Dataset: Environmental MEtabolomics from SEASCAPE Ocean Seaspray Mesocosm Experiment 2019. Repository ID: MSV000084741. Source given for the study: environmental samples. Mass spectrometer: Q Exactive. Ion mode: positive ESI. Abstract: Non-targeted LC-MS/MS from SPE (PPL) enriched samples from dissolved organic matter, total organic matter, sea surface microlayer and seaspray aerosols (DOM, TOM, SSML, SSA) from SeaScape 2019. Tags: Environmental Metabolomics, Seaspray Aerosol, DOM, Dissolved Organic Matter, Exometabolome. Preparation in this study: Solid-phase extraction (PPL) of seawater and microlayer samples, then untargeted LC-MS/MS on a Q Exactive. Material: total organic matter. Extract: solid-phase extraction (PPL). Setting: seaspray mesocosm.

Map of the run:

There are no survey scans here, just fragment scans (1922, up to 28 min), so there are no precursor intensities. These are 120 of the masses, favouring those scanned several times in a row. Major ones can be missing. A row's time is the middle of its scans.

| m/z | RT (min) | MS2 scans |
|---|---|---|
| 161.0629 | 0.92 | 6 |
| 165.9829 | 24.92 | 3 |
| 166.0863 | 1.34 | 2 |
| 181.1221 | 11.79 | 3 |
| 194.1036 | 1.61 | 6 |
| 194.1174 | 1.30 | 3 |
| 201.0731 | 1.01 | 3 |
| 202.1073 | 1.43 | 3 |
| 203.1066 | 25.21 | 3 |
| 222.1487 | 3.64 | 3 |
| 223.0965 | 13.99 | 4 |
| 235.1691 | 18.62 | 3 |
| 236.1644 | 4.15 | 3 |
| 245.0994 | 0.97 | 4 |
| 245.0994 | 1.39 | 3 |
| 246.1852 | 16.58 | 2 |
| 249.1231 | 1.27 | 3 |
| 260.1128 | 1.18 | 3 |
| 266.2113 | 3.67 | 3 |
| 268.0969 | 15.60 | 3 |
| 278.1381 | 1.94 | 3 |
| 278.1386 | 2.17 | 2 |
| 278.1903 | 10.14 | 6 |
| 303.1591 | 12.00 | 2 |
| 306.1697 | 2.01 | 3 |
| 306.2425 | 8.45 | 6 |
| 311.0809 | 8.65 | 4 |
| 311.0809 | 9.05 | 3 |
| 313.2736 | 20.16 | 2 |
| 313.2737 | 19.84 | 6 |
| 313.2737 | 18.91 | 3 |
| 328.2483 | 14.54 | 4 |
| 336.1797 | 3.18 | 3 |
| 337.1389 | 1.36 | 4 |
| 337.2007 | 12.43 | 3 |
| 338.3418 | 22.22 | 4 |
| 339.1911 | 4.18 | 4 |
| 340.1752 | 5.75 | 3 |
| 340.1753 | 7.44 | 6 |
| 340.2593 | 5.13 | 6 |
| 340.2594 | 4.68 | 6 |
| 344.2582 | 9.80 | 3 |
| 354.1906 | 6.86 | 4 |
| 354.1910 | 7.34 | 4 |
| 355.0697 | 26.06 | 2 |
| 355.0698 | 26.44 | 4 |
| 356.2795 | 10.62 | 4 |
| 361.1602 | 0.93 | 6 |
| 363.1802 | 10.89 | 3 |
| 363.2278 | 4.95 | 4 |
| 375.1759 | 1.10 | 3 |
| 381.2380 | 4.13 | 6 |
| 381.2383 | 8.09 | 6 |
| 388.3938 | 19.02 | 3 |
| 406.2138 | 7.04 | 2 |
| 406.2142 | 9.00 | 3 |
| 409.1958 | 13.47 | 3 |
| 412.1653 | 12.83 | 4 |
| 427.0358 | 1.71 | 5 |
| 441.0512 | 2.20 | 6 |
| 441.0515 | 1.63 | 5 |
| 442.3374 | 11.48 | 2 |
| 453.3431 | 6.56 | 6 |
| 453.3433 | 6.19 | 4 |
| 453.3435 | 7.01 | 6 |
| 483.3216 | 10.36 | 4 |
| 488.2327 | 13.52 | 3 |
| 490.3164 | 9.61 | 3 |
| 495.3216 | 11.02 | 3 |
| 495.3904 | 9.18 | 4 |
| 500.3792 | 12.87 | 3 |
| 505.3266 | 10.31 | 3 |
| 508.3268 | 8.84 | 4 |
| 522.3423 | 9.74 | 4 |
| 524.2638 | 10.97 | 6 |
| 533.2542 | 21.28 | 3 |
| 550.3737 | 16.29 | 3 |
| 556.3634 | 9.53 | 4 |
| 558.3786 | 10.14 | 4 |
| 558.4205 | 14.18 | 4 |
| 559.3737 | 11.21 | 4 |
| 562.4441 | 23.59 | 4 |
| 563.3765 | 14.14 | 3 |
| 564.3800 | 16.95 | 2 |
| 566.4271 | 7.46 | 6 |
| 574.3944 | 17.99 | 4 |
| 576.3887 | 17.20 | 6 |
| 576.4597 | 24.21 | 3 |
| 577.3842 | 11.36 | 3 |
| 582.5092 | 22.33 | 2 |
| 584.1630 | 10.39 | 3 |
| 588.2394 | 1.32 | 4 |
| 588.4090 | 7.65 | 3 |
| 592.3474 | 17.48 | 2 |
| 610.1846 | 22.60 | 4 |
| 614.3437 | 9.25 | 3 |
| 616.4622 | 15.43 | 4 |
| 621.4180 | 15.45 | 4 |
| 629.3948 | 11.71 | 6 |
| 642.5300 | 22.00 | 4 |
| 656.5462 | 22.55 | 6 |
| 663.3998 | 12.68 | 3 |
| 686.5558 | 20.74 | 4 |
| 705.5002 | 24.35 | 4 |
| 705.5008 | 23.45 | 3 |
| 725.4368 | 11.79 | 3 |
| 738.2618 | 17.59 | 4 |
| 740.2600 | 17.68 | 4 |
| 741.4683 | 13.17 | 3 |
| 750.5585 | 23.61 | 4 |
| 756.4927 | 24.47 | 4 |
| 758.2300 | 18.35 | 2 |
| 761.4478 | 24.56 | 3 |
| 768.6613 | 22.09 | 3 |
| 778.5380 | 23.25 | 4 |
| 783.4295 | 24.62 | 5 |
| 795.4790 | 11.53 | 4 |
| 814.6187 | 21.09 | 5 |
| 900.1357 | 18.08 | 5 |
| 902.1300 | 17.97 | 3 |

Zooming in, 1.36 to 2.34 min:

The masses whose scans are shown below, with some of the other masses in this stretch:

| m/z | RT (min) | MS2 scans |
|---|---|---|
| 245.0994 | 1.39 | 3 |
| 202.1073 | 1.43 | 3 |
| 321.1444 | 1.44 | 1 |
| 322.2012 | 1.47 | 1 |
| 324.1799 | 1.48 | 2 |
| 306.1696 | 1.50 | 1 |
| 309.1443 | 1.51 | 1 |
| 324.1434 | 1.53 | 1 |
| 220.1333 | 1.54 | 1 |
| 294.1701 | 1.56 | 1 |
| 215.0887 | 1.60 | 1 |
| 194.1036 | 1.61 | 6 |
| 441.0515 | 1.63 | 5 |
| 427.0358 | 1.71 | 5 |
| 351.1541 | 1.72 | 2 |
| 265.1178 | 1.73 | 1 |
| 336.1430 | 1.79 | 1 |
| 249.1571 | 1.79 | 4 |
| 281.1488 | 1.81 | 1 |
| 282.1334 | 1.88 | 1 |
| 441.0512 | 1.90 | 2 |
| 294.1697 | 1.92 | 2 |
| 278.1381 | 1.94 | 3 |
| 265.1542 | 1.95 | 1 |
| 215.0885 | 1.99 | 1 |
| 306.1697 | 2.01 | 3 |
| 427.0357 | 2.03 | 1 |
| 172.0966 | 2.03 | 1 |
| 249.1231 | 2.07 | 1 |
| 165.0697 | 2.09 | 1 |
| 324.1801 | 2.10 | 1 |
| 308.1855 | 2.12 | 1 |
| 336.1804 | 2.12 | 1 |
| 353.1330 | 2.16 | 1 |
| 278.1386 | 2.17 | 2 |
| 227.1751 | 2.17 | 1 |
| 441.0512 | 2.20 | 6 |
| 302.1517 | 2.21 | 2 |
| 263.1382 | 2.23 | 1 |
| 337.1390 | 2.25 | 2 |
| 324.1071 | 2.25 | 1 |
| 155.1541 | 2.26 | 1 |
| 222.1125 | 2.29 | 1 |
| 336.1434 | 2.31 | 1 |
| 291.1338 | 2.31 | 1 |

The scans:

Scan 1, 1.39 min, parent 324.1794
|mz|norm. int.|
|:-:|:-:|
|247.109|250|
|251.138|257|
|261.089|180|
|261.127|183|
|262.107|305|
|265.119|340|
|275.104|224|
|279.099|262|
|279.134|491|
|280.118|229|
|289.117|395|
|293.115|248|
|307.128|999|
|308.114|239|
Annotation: Tentative composition C15H27NNaO5+. Another ion of the same compound would help confirm this. Some main peaks are unassigned, so the spectrum may be mixed.

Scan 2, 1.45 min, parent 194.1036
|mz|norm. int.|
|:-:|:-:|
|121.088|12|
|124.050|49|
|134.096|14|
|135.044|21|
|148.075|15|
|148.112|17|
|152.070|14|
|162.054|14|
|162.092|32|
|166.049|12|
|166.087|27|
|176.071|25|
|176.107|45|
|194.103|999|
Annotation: Tentative composition C8H12N5O+.

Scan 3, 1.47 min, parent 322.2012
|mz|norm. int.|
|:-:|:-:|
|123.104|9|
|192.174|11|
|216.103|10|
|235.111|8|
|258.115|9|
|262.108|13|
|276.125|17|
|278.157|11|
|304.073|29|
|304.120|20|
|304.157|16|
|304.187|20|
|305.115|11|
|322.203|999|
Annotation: Tentative composition C18H28NO4+.

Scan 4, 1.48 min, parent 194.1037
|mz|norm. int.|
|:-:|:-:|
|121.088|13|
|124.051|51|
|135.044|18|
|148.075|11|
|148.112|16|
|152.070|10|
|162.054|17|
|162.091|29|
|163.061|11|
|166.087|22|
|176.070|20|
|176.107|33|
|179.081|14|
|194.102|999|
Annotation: Tentative composition C8H12N5O+.

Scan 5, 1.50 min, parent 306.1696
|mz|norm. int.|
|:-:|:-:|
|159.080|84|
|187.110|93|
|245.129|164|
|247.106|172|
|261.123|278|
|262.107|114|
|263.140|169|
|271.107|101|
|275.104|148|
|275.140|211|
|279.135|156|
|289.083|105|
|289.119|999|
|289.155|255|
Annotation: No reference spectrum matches. No confident formula.

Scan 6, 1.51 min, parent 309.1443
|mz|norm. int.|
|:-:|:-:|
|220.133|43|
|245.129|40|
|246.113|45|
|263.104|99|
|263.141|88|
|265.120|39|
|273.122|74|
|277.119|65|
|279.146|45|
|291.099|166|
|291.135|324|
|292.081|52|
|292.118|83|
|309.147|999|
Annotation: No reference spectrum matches. No confident formula. Precursor loses NH3 to 292.118, H2O to 291.135, CH4O to 277.119, 2 H2O to 273.122.

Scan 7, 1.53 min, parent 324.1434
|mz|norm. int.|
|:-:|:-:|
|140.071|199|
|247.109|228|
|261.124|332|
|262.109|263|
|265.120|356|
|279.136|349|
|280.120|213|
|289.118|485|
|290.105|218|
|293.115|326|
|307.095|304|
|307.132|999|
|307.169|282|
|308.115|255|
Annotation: Tentative composition C16H22NO6+. This spectrum alone may not be enough to confirm it. Some main peaks are unassigned, so the spectrum may be mixed.

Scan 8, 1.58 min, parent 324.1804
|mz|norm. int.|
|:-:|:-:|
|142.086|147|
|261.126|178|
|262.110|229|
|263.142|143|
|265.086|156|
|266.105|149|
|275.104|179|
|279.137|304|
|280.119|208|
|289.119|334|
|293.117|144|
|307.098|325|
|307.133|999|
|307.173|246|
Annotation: Tentative composition C17H26NO5+. This scan alone may not settle the call. Some main peaks are unassigned, so the spectrum may be mixed.

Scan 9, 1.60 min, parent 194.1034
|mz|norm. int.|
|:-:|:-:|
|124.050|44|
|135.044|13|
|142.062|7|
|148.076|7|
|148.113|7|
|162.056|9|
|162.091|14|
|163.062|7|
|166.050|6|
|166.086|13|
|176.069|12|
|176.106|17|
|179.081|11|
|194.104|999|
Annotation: Tentative composition C8H12N5O+.

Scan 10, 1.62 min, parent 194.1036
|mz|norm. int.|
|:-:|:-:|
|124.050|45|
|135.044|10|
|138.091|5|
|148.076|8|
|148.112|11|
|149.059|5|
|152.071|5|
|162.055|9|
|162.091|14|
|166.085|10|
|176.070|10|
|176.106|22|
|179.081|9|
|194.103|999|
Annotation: Tentative composition C8H12N5O+.

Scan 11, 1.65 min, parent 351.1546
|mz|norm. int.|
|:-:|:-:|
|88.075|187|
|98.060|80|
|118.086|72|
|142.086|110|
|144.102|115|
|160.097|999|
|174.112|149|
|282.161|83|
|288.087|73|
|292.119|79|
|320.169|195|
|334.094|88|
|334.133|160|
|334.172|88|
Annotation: Likely formula C17H22N2O6 ([M+H]+, ion C17H23N2O6+).
Peak assignments:
  m/z 88.075 C4H10NO+
  m/z 98.060 C5H8NO+
  m/z 118.086 C5H12NO2+
  m/z 142.086 C7H12NO2+
  m/z 144.102 C7H14NO2+
  m/z 160.097 C7H14NO3+
  m/z 174.112 C8H16NO3+
  m/z 288.087 C15H14NO5+

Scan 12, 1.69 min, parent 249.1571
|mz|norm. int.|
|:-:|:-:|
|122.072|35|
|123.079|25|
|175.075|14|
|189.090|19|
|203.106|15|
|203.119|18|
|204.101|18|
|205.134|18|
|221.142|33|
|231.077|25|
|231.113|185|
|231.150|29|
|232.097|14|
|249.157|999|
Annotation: Ion formula C12H22N2NaO2+; adduct and structure open. Another ion of the same compound would help confirm this.

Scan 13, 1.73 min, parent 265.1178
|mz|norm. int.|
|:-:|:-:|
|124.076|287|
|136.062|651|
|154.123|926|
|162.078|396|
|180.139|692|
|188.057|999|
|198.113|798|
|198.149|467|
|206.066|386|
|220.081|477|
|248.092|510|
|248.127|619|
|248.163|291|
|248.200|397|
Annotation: Tentative composition C13H17N2O4+. This scan alone may not settle the call.

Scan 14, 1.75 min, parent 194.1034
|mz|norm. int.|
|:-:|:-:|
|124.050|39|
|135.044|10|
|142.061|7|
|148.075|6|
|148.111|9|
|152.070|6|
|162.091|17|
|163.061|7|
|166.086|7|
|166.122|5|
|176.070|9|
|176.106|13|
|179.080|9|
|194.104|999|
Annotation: Tentative composition C8H12N5O+.
Peak assignments:
  m/z 124.050 C5H6N3O+
  m/z 135.044 C6H5N3O+•
  m/z 148.075 C7H8N4+•
  m/z 152.070 C6H8N4O+•
  m/z 163.061 C7H7N4O+
  m/z 176.070 C8H8N4O+•
  m/z 179.080 C7H9N5O+•
  m/z 194.104 precursor

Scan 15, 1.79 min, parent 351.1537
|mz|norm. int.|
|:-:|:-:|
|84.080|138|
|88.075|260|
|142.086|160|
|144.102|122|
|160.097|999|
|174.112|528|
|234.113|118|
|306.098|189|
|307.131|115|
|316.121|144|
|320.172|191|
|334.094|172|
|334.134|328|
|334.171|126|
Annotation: Tentative composition C17H23N2O6+. This scan alone may not settle the call.
Peak assignments:
  m/z 84.080 C5H10N+
  m/z 88.075 C4H10NO+
  m/z 142.086 C7H12NO2+
  m/z 144.102 C7H14NO2+
  m/z 160.097 C7H14NO3+
  m/z 174.112 C8H16NO3+
  m/z 234.113 C13H16NO3+
  m/z 306.098 C15H16NO6+

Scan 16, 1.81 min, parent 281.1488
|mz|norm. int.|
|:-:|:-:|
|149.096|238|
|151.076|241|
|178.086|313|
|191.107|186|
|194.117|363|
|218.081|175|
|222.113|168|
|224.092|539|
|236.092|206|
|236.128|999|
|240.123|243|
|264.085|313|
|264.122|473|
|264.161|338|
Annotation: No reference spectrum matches. Tentative formulas, best first: C14H21N2O4+, score 0.83. If right, neutral C14H20N2O4, [M+H]+. If C14H21N2O4+: peaks explained: 264.122 C14H18NO4+, 240.123 C12H18NO4+, 236.128 C13H18NO3+, 236.092 C12H14NO4+, 224.092 C11H14NO4+, 222.113 C12H16NO3+, 218.081 C12H12NO3+, 194.117 C11H16NO2+, 191.107 C12H15O2+, 178.086 C10H12NO2+, 151.076 C9H11O2+, 149.096 C10H13O+. Precursor loses NH3 to 264.122, CH3NO to 236.128, C2H7N to 236.092.

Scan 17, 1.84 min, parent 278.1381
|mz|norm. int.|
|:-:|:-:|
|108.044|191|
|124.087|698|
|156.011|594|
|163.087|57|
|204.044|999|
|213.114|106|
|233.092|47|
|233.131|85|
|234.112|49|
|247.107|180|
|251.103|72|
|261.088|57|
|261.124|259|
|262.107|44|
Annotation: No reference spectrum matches. No confident formula. By mass alone: 124.087 C6H10N3+, 108.044 C6H6NO+.

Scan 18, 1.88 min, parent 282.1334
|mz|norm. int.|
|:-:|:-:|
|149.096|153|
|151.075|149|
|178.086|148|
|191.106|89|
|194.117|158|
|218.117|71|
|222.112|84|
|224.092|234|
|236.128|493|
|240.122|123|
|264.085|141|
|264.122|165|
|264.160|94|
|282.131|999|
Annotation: Likely formula C14H19NO5 ([M+H]+, ion C14H20NO5+).
Peak assignments:
  m/z 149.096 C10H13O+
  m/z 151.075 C9H11O2+
  m/z 178.086 C10H12NO2+
  m/z 191.106 C12H15O2+
  m/z 194.117 C11H16NO2+
  m/z 218.117 C13H16NO2+
  m/z 222.112 C12H16NO3+
  m/z 224.092 C11H14NO4+
  m/z 236.128 C13H18NO3+
  m/z 240.122 C12H18NO4+
  m/z 282.131 precursor
Ranked candidates for C14H19NO5 [M+H]+:
  CC(=O)C=CC=C(C)C1CNC(C(=O)O)C1CC(=O)O (in silico) (0.22)
  none of these (0.78)

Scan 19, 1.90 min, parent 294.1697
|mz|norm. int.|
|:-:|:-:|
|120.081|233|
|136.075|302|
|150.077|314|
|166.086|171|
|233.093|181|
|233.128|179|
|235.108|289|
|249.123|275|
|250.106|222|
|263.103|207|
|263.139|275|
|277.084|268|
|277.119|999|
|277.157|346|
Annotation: Tentative composition C16H24NO4+. Some main peaks are unassigned, so the spectrum may be mixed.

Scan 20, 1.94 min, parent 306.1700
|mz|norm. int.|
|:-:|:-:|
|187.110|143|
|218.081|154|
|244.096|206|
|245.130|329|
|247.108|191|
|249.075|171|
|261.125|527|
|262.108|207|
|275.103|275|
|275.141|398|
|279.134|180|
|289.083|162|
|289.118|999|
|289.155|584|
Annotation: Ion formula C17H24NO4+; adduct and structure open. This scan alone may not settle the call. Some main peaks are unassigned, so the spectrum may be mixed.

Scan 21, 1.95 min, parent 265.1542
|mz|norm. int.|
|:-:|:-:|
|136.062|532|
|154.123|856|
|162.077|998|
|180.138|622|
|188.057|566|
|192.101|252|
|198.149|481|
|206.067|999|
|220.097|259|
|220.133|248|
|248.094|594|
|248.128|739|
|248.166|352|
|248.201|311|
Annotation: Tentative composition C14H21N2O3+. This scan alone may not settle the call.

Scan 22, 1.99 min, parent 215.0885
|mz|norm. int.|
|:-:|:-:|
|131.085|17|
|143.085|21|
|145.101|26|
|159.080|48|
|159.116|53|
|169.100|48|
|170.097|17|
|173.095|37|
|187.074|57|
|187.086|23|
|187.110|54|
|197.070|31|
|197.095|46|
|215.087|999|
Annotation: Probably not a sample metabolite as such: calcium adduct ion, CaC8H19N2S+.

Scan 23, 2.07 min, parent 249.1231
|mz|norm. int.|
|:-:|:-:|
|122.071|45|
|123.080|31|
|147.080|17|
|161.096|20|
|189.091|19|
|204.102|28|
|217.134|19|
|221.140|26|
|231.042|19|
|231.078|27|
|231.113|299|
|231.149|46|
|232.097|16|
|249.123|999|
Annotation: Likely formula C13H16N2O3 ([M+H]+, ion C13H17N2O3+).
Peak assignments:
  m/z 123.080 C8H11O+
  m/z 147.080 C10H11O+
  m/z 161.096 C11H13O+
  m/z 189.091 C12H13O2+
  m/z 204.102 C12H14NO2+
  m/z 231.113 C13H15N2O2+
  m/z 232.097 C13H14NO3+
  m/z 249.123 precursor

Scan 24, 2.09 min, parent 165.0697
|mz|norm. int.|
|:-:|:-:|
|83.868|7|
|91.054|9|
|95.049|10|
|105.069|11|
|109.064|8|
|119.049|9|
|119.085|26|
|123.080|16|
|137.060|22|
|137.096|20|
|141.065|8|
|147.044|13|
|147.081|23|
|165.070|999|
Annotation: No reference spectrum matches. No confident formula.

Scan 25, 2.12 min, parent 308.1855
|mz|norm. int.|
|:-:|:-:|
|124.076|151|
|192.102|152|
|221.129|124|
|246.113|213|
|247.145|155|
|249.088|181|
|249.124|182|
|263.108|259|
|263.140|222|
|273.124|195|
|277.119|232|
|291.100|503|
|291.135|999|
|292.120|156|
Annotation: Reads as metal adduct ion.

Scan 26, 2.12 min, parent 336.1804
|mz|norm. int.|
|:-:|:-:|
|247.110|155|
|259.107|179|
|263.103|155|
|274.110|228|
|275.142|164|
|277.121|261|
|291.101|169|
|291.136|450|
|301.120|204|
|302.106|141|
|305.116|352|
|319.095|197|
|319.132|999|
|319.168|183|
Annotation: Tentative composition C18H26NO5+. This spectrum alone may not be enough to confirm it. Some main peaks are unassigned, so the spectrum may be mixed.

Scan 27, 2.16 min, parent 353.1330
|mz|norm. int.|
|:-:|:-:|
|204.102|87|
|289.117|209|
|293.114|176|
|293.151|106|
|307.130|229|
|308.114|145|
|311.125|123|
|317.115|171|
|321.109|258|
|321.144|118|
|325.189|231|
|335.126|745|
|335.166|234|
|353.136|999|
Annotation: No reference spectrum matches. No confident formula. Precursor loses CH2O2 + H2O to 289.117.

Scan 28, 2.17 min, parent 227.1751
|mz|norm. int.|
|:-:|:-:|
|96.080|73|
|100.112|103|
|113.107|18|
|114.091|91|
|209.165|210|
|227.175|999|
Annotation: Ion formula C12H23N2O2+; adduct and structure open.
Peak assignments:
  m/z 96.080 C6H10N+
  m/z 100.112 C6H14N+
  m/z 113.107 C6H13N2+
  m/z 114.091 C6H12NO+
  m/z 209.165 C12H21N2O+
  m/z 227.175 precursor

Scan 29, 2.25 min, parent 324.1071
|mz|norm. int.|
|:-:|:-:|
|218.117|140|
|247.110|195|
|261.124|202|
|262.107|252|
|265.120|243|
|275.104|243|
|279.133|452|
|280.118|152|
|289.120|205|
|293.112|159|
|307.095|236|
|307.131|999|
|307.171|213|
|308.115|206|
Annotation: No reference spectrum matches. No confident formula. Precursor loses CO2 to 280.118.

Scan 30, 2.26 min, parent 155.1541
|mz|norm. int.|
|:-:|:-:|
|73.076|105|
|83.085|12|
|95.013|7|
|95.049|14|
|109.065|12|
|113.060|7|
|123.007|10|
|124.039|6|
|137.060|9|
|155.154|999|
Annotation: Likely formula C9H18N2 ([M+H]+, ion C9H19N2+).
Peak assignments:
  m/z 73.076 C3H9N2+
  m/z 83.085 C6H11+
  m/z 155.154 precursor
Ranked candidates for C9H18N2 [M+H]+:
  N'-cyclohexyl-N,N-dimethylmethanimidamide, CN(C)C=NC1CCCCC1 (0.07)
  N'-cyclohexylpropanimidamide, CCC(N)=NC1CCCCC1 (0.03)
  none of these (0.90)

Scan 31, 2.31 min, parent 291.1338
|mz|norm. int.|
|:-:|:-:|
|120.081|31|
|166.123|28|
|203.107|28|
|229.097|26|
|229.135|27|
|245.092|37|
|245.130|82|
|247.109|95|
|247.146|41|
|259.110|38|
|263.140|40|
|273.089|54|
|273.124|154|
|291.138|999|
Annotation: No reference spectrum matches. No confident formula. Precursor loses H2O to 273.124, C2H6O to 245.092. By mass alone: 166.123 C10H16NO+, 120.081 C8H10N+.

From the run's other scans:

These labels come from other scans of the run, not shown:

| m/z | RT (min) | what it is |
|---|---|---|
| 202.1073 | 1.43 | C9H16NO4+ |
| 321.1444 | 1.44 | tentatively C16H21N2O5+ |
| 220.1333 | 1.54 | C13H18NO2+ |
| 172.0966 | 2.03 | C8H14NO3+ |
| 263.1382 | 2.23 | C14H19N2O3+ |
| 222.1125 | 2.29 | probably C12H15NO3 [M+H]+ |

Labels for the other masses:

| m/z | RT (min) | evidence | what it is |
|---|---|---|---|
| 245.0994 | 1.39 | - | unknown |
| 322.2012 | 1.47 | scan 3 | tentatively C18H28NO4+ |
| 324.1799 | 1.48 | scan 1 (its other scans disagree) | tentatively C15H27NNaO5+ (the spectrum may be mixed) |
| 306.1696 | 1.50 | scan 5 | unknown |
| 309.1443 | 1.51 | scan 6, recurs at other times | unknown (perhaps background, or a peak's tail) |
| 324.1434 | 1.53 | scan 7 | tentatively C16H22NO6+ (the spectrum may be mixed) |
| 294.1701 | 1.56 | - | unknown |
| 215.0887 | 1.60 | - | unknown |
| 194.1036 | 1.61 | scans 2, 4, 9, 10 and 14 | tentatively C8H12N5O+ |
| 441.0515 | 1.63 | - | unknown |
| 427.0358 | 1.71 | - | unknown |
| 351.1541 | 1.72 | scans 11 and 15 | probably C17H22N2O6 [M+H]+ |
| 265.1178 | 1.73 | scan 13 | tentatively C13H17N2O4+ |
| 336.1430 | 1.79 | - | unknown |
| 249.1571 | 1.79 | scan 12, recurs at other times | probably C12H22N2NaO2+ (perhaps background, or a peak's tail) |
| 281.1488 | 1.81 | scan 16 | unknown |
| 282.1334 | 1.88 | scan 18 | probably C14H19NO5 [M+H]+ |
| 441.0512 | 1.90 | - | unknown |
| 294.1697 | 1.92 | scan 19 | tentatively C16H24NO4+ (the spectrum may be mixed) |
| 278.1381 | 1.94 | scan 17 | unknown |
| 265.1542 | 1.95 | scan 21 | tentatively C14H21N2O3+ |
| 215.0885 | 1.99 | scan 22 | probably a calcium adduct ion |
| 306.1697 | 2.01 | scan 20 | probably C17H24NO4+ (the spectrum may be mixed) |
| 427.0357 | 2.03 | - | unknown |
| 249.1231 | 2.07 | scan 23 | probably C13H16N2O3 [M+H]+ |
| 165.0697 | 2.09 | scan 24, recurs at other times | unknown (perhaps background, or a peak's tail) |
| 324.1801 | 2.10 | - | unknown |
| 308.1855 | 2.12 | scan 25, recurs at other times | probably a metal adduct ion (perhaps background, or a peak's tail) |
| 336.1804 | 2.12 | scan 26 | tentatively C18H26NO5+ (the spectrum may be mixed) |
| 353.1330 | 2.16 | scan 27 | unknown |
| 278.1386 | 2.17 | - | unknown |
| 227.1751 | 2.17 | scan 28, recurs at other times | C12H23N2O2+ (perhaps background, or a peak's tail) |
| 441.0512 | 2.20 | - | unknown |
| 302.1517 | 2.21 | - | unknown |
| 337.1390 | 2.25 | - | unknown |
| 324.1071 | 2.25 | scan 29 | unknown |
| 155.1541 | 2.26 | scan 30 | probably C9H18N2 [M+H]+ |
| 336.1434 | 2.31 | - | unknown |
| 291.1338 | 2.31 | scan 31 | unknown |